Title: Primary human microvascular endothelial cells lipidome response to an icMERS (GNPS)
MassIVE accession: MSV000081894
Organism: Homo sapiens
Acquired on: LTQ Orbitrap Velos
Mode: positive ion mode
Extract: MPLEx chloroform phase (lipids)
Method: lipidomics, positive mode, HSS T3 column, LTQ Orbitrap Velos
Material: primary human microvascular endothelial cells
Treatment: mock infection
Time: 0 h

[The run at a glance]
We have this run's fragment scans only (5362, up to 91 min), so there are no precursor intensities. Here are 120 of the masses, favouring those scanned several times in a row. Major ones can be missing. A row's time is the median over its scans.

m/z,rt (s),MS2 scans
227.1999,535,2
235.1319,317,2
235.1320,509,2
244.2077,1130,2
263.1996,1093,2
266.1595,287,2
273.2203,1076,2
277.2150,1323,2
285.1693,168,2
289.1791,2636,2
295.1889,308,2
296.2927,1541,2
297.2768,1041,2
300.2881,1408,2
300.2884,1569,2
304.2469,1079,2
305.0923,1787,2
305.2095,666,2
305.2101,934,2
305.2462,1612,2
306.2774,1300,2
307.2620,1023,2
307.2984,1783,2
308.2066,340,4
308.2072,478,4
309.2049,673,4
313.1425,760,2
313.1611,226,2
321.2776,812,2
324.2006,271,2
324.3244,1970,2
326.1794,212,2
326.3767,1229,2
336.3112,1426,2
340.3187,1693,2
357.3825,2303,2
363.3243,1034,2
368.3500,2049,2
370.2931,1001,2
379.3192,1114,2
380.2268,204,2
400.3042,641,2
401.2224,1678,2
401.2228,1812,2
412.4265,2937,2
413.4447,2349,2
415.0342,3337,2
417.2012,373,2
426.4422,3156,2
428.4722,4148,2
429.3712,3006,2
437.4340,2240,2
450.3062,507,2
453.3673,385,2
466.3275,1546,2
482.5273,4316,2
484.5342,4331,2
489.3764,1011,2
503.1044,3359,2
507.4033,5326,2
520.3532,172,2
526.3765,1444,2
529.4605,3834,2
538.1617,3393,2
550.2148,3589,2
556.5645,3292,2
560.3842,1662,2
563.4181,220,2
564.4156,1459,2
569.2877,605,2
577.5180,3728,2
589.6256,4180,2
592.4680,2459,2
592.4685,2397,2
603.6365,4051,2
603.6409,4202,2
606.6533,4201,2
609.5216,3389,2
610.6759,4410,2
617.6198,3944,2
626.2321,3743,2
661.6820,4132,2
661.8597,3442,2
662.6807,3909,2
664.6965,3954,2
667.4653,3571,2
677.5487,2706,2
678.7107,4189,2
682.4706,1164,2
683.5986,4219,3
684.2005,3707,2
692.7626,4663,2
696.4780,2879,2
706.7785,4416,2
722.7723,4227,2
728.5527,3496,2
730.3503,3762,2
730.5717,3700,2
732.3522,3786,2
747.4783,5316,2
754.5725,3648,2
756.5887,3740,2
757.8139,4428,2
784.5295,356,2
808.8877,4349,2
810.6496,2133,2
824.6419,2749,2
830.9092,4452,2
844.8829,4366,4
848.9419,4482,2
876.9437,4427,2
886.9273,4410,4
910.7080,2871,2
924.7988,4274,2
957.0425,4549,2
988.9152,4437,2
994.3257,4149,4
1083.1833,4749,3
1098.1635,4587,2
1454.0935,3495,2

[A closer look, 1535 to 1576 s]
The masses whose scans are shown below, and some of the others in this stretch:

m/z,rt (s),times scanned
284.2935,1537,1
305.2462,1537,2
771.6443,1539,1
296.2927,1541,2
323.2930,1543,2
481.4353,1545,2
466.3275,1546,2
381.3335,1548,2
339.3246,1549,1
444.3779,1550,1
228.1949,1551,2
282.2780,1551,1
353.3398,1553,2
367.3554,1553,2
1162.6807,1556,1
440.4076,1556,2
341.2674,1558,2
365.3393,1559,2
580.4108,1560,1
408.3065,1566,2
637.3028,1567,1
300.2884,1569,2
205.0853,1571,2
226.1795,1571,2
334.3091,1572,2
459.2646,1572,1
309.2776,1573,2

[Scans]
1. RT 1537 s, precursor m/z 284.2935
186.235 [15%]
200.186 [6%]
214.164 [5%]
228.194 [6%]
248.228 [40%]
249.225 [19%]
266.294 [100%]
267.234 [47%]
Tentative composition C18H38NO+.

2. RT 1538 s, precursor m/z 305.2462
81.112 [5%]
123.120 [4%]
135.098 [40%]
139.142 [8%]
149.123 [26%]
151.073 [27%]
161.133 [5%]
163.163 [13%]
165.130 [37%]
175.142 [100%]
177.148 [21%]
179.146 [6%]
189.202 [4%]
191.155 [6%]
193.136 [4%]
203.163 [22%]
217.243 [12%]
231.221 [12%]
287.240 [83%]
Tentative composition C20H33O2+. Much of the strong signal is not assigned to this ion.

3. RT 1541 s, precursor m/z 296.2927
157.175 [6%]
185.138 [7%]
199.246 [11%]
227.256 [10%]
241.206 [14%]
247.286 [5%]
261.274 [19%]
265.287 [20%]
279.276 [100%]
Ion formula C19H38NO+; adduct and structure open. A better scan would help confirm this. Much of the strong signal is not assigned to this ion.

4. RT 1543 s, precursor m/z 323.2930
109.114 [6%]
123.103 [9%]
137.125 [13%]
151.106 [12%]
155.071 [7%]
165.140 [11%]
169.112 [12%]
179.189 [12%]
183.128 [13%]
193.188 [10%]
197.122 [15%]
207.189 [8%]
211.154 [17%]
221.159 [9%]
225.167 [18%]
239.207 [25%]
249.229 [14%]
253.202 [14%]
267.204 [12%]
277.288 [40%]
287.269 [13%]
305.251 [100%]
Ion formula C21H39O2+; adduct and structure open. A better scan would help confirm this. Much of the strong signal is not assigned to this ion.

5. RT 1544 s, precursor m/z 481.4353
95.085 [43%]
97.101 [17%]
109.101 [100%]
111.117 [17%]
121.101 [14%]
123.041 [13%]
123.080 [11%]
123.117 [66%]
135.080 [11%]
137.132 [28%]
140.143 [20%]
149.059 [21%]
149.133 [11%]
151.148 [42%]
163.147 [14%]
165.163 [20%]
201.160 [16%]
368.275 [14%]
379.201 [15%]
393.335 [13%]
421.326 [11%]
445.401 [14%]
Candidate ion formulas, none certain: C29H57N2O3+, score 0.59. The first would be C29H56N2O3 as [M+H]+. Assuming C29H57N2O3+: peaks explained: 393.335 C25H45O3+, 201.160 C10H21N2O2+, 165.163 C12H21+, 163.147 C12H19+, 151.148 C11H19+, 149.133 C11H17+, 149.059 C9H9O2+, 140.143 C9H18N+, 137.132 C10H17+, 135.080 C9H11O+, 123.117 C9H15+, 123.080 C8H11O+, 121.101 C9H13+, 111.117 C8H15+, 109.101 C8H13+, 97.101 C7H13+, 95.085 C7H11+. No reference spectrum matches.

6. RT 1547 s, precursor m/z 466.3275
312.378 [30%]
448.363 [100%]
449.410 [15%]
Ion formula C23H49NO6P+; adduct and structure open. A better scan would help confirm this. Much of the strong signal is not assigned to this ion.

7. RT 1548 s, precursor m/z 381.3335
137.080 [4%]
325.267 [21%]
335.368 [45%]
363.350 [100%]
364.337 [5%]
Ion formula C24H45O3+; adduct and structure open. A better scan would help confirm this. Much of the strong signal is not assigned to this ion.

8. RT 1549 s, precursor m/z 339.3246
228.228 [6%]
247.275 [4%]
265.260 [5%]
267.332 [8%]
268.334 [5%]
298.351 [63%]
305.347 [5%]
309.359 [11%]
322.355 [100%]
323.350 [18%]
Tentative composition C22H43O2+. Much of the strong signal is not assigned to this ion.

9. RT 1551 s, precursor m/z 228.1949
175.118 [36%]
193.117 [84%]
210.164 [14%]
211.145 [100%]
Ion formula C13H26NO2+; adduct and structure open. A better scan would help confirm this. Much of the strong signal is not assigned to this ion.

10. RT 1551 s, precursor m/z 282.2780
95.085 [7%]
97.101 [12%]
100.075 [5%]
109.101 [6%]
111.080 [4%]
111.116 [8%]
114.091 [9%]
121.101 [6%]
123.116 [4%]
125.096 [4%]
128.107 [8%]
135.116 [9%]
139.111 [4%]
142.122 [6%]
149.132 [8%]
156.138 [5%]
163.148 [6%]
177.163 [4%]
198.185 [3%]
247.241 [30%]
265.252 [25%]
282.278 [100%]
Tentatively the lipid FA 18:1 amide (C18H35NO, [M+H]+). Confidence 0.53.
Assigned peaks:
- 282.278 precursor
- 265.252 C18H33O+
- 247.241 C18H31+
- 198.185 C12H24NO+
- 156.138 C9H18NO+
- 149.132 C11H17+
- 142.122 C8H16NO+
- 139.111 C9H15O+
- 135.116 C10H15+
- 128.107 C7H14NO+
- 125.096 C8H13O+
- 123.116 C9H15+
- 121.101 C9H13+
- 114.091 C6H12NO+
- 111.116 C8H15+
- 111.080 C7H11O+
- 109.101 C8H13+
- 100.075 C5H10NO+
- 97.101 C7H13+
- 95.085 C7H11+

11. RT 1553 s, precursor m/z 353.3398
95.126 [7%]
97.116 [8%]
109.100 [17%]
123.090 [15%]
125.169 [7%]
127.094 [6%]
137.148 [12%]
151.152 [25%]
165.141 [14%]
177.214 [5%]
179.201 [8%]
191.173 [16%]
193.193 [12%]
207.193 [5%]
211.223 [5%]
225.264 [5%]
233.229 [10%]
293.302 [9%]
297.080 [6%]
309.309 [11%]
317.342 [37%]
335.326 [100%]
Ion formula C23H45O2+; adduct and structure open. A better scan would help confirm this.

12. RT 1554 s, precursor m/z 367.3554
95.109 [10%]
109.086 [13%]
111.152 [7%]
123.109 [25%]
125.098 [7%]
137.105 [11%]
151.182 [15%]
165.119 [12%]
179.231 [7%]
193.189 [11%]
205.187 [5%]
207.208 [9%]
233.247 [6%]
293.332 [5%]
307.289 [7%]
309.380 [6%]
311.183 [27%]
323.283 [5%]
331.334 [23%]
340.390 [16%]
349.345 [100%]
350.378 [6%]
Tentatively the lipid FA 24:1 (C24H46O2, [M+H]+). Much of the strong signal is not assigned to this ion.

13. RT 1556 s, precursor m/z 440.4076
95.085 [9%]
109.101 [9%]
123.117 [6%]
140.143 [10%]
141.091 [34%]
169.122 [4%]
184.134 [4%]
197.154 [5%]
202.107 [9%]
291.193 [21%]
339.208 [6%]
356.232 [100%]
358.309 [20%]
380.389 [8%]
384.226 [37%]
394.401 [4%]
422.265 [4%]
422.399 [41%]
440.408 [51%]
Tentative composition C27H54NO3+.

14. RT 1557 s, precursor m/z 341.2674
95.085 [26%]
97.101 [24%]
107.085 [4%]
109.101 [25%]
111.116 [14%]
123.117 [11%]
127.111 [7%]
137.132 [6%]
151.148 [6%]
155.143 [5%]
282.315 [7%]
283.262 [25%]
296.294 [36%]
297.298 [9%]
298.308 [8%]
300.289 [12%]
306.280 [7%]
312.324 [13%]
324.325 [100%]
Tentative composition C20H37O4+.

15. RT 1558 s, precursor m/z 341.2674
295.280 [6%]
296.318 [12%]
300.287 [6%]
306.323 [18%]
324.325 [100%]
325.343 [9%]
Tentative composition C20H37O4+. This ion alone may not settle the call. Much of the strong signal is not assigned to this ion.

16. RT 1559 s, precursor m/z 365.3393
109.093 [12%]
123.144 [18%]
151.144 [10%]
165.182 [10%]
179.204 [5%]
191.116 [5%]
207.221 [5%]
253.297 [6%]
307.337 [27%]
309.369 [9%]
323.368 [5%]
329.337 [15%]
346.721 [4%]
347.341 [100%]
Ion formula C24H45O2+; adduct and structure open. A better scan would help confirm this. Much of the strong signal is not assigned to this ion.

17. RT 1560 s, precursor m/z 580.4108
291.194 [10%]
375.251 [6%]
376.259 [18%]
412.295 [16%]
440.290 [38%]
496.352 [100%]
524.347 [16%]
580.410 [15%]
Tentative composition C35H54N3O4+. Confidence 0.64.
Assigned peaks:
- 580.410 precursor
- 524.347 C31H46N3O4+
- 496.352 C30H46N3O3+
- 440.290 C26H38N3O3+
- 412.295 C25H38N3O2+
- 376.259 C21H34N3O3+

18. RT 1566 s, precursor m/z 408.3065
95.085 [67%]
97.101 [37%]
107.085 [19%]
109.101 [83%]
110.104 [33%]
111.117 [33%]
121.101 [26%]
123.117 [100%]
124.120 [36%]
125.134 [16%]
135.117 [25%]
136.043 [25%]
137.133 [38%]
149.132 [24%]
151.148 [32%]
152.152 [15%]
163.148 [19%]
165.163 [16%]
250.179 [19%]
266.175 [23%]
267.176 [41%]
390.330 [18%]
By mass alone: 165.163 C12H21+, 163.148 C12H19+, 151.148 C11H19+, 149.132 C11H17+, 137.133 C10H17+, 135.117 C10H15+, 123.117 C9H15+, 121.101 C9H13+, 111.117 C8H15+, 109.101 C8H13+, 107.085 C8H11+, 97.101 C7H13+, 95.085 C7H11+. No confident formula. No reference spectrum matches.

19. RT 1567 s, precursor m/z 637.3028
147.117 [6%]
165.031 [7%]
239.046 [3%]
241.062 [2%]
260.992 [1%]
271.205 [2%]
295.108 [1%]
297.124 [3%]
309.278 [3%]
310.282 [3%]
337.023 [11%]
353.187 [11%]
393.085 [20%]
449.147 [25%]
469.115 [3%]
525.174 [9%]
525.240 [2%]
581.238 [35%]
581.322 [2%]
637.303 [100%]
Tentative composition C33H51O8P2+. Confidence 0.61.
Structure candidates for C33H50O8P2 [M+H]+, most likely first:
- CC(C)(C)c1ccc(OP2(=O)OCC3(CO2)COP(=O)(Oc2ccc(C(C)(C)C)cc2C(C)(C)C)OC3)c(C(C)(C)C)c1, p=0.41
- something else, p=0.59
Assigned peaks:
- 637.303 precursor
- 581.238 C29H43O8P2+
- 469.115 C21H27O8P2+
- 449.147 C19H31O8P2+
- 393.085 C15H23O8P2+
- 353.187 C19H30O4P+
- 337.023 C11H15O8P2+
- 309.278 C20H37O2+
- 297.124 C15H22O4P+
- 271.205 C19H27O+
- 260.992 C5H11O8P2+
- 241.062 C11H14O4P+
- 239.046 C11H12O4P+
- 165.031 C5H10O4P+
- 147.117 C11H15+

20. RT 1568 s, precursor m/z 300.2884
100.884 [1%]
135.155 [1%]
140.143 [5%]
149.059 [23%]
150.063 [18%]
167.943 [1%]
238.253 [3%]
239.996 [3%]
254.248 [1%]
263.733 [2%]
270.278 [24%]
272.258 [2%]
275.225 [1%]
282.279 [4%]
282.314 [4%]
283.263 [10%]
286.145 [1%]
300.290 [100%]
Ion C18H38NO2+, likely [M+H]+ of C18H37NO2; structure open.

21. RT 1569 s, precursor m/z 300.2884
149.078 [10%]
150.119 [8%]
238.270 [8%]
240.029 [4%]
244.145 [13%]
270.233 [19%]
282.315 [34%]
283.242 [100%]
Ion formula C18H38NO2+; adduct and structure open. Much of the strong signal is not assigned to this ion.

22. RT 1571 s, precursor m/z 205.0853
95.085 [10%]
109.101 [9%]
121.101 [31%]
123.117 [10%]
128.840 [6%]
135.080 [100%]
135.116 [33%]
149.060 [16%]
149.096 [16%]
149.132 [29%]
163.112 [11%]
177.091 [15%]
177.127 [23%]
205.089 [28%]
Tentative composition C12H13O3+. Confidence 0.71.
Assigned peaks:
- 177.091 C11H13O2+
- 149.096 C10H13O+
- 149.060 C9H9O2+
- 135.080 C9H11O+
- 121.101 C9H13+

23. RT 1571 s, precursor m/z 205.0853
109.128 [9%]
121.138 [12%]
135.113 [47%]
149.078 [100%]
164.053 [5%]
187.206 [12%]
Tentative composition C12H13O3+. A better scan would help confirm this. Much of the strong signal is not assigned to this ion.

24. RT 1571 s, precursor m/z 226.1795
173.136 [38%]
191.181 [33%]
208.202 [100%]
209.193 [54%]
Tentative composition C13H24NO2+. This ion alone may not settle the call. Much of the strong signal is not assigned to this ion.

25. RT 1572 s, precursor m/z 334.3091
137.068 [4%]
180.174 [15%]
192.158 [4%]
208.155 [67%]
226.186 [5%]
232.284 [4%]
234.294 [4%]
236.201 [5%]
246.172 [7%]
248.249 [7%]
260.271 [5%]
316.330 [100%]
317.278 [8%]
Tentative composition C22H40NO+. Much of the strong signal is not assigned to this ion.

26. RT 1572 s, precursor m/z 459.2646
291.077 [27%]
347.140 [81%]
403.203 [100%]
Tentative composition C27H40O4P+. Confidence 0.54.
Assigned peaks:
- 403.203 C23H32O4P+
- 347.140 C19H24O4P+
- 291.077 C15H16O4P+

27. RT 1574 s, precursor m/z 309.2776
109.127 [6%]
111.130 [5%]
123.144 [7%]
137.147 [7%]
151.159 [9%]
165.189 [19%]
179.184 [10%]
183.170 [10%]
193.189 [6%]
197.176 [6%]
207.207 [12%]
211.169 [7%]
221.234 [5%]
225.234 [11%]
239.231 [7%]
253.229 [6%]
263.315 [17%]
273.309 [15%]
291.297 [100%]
Tentative composition C20H37O2+. Much of the strong signal is not assigned to this ion.

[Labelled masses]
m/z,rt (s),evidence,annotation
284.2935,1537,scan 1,tentatively C18H38NO+
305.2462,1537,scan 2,tentatively C20H33O2+ (the spectrum may be mixed)
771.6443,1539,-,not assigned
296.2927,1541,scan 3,probably C19H38NO+ (the spectrum may be mixed)
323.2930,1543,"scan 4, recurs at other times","probably C21H39O2+ (the spectrum may be mixed) (perhaps background, or a peak's tail)"
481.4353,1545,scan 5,not assigned
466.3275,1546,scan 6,probably C23H49NO6P+ (the spectrum may be mixed)
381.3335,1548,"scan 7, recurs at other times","probably C24H45O3+ (the spectrum may be mixed) (perhaps background, or a peak's tail)"
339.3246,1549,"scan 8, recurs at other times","tentatively C22H43O2+ (the spectrum may be mixed) (perhaps background, or a peak's tail)"
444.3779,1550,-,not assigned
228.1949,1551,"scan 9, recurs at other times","probably C13H26NO2+ (the spectrum may be mixed) (perhaps background, or a peak's tail)"
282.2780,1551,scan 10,"tentatively FA 18:1 amide, C18H35NO [M+H]+, usually a lab contaminant"
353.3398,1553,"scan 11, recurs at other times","probably C23H45O2+ (perhaps background, or a peak's tail)"
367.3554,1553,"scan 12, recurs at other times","tentatively FA 24:1, C24H46O2 [M+H]+ (the spectrum may be mixed) (perhaps background, or a peak's tail)"
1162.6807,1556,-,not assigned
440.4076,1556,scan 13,tentatively C27H54NO3+
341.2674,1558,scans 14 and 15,tentatively C20H37O4+
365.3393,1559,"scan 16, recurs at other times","probably C24H45O2+ (the spectrum may be mixed) (perhaps background, or a peak's tail)"
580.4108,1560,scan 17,tentatively C35H54N3O4+
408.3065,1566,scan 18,not assigned
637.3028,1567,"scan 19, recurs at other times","tentatively C33H51O8P2+ (perhaps background, or a peak's tail)"
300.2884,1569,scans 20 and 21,probably C18H37NO2 [M+H]+
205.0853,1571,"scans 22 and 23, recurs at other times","tentatively C12H13O3+ (perhaps background, or a peak's tail)"
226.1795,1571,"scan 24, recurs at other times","tentatively C13H24NO2+ (the spectrum may be mixed) (perhaps background, or a peak's tail)"
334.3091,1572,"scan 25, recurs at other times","tentatively C22H40NO+ (the spectrum may be mixed) (perhaps background, or a peak's tail)"
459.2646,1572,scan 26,tentatively C27H40O4P+
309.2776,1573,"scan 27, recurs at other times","tentatively C20H37O2+ (the spectrum may be mixed) (perhaps background, or a peak's tail)"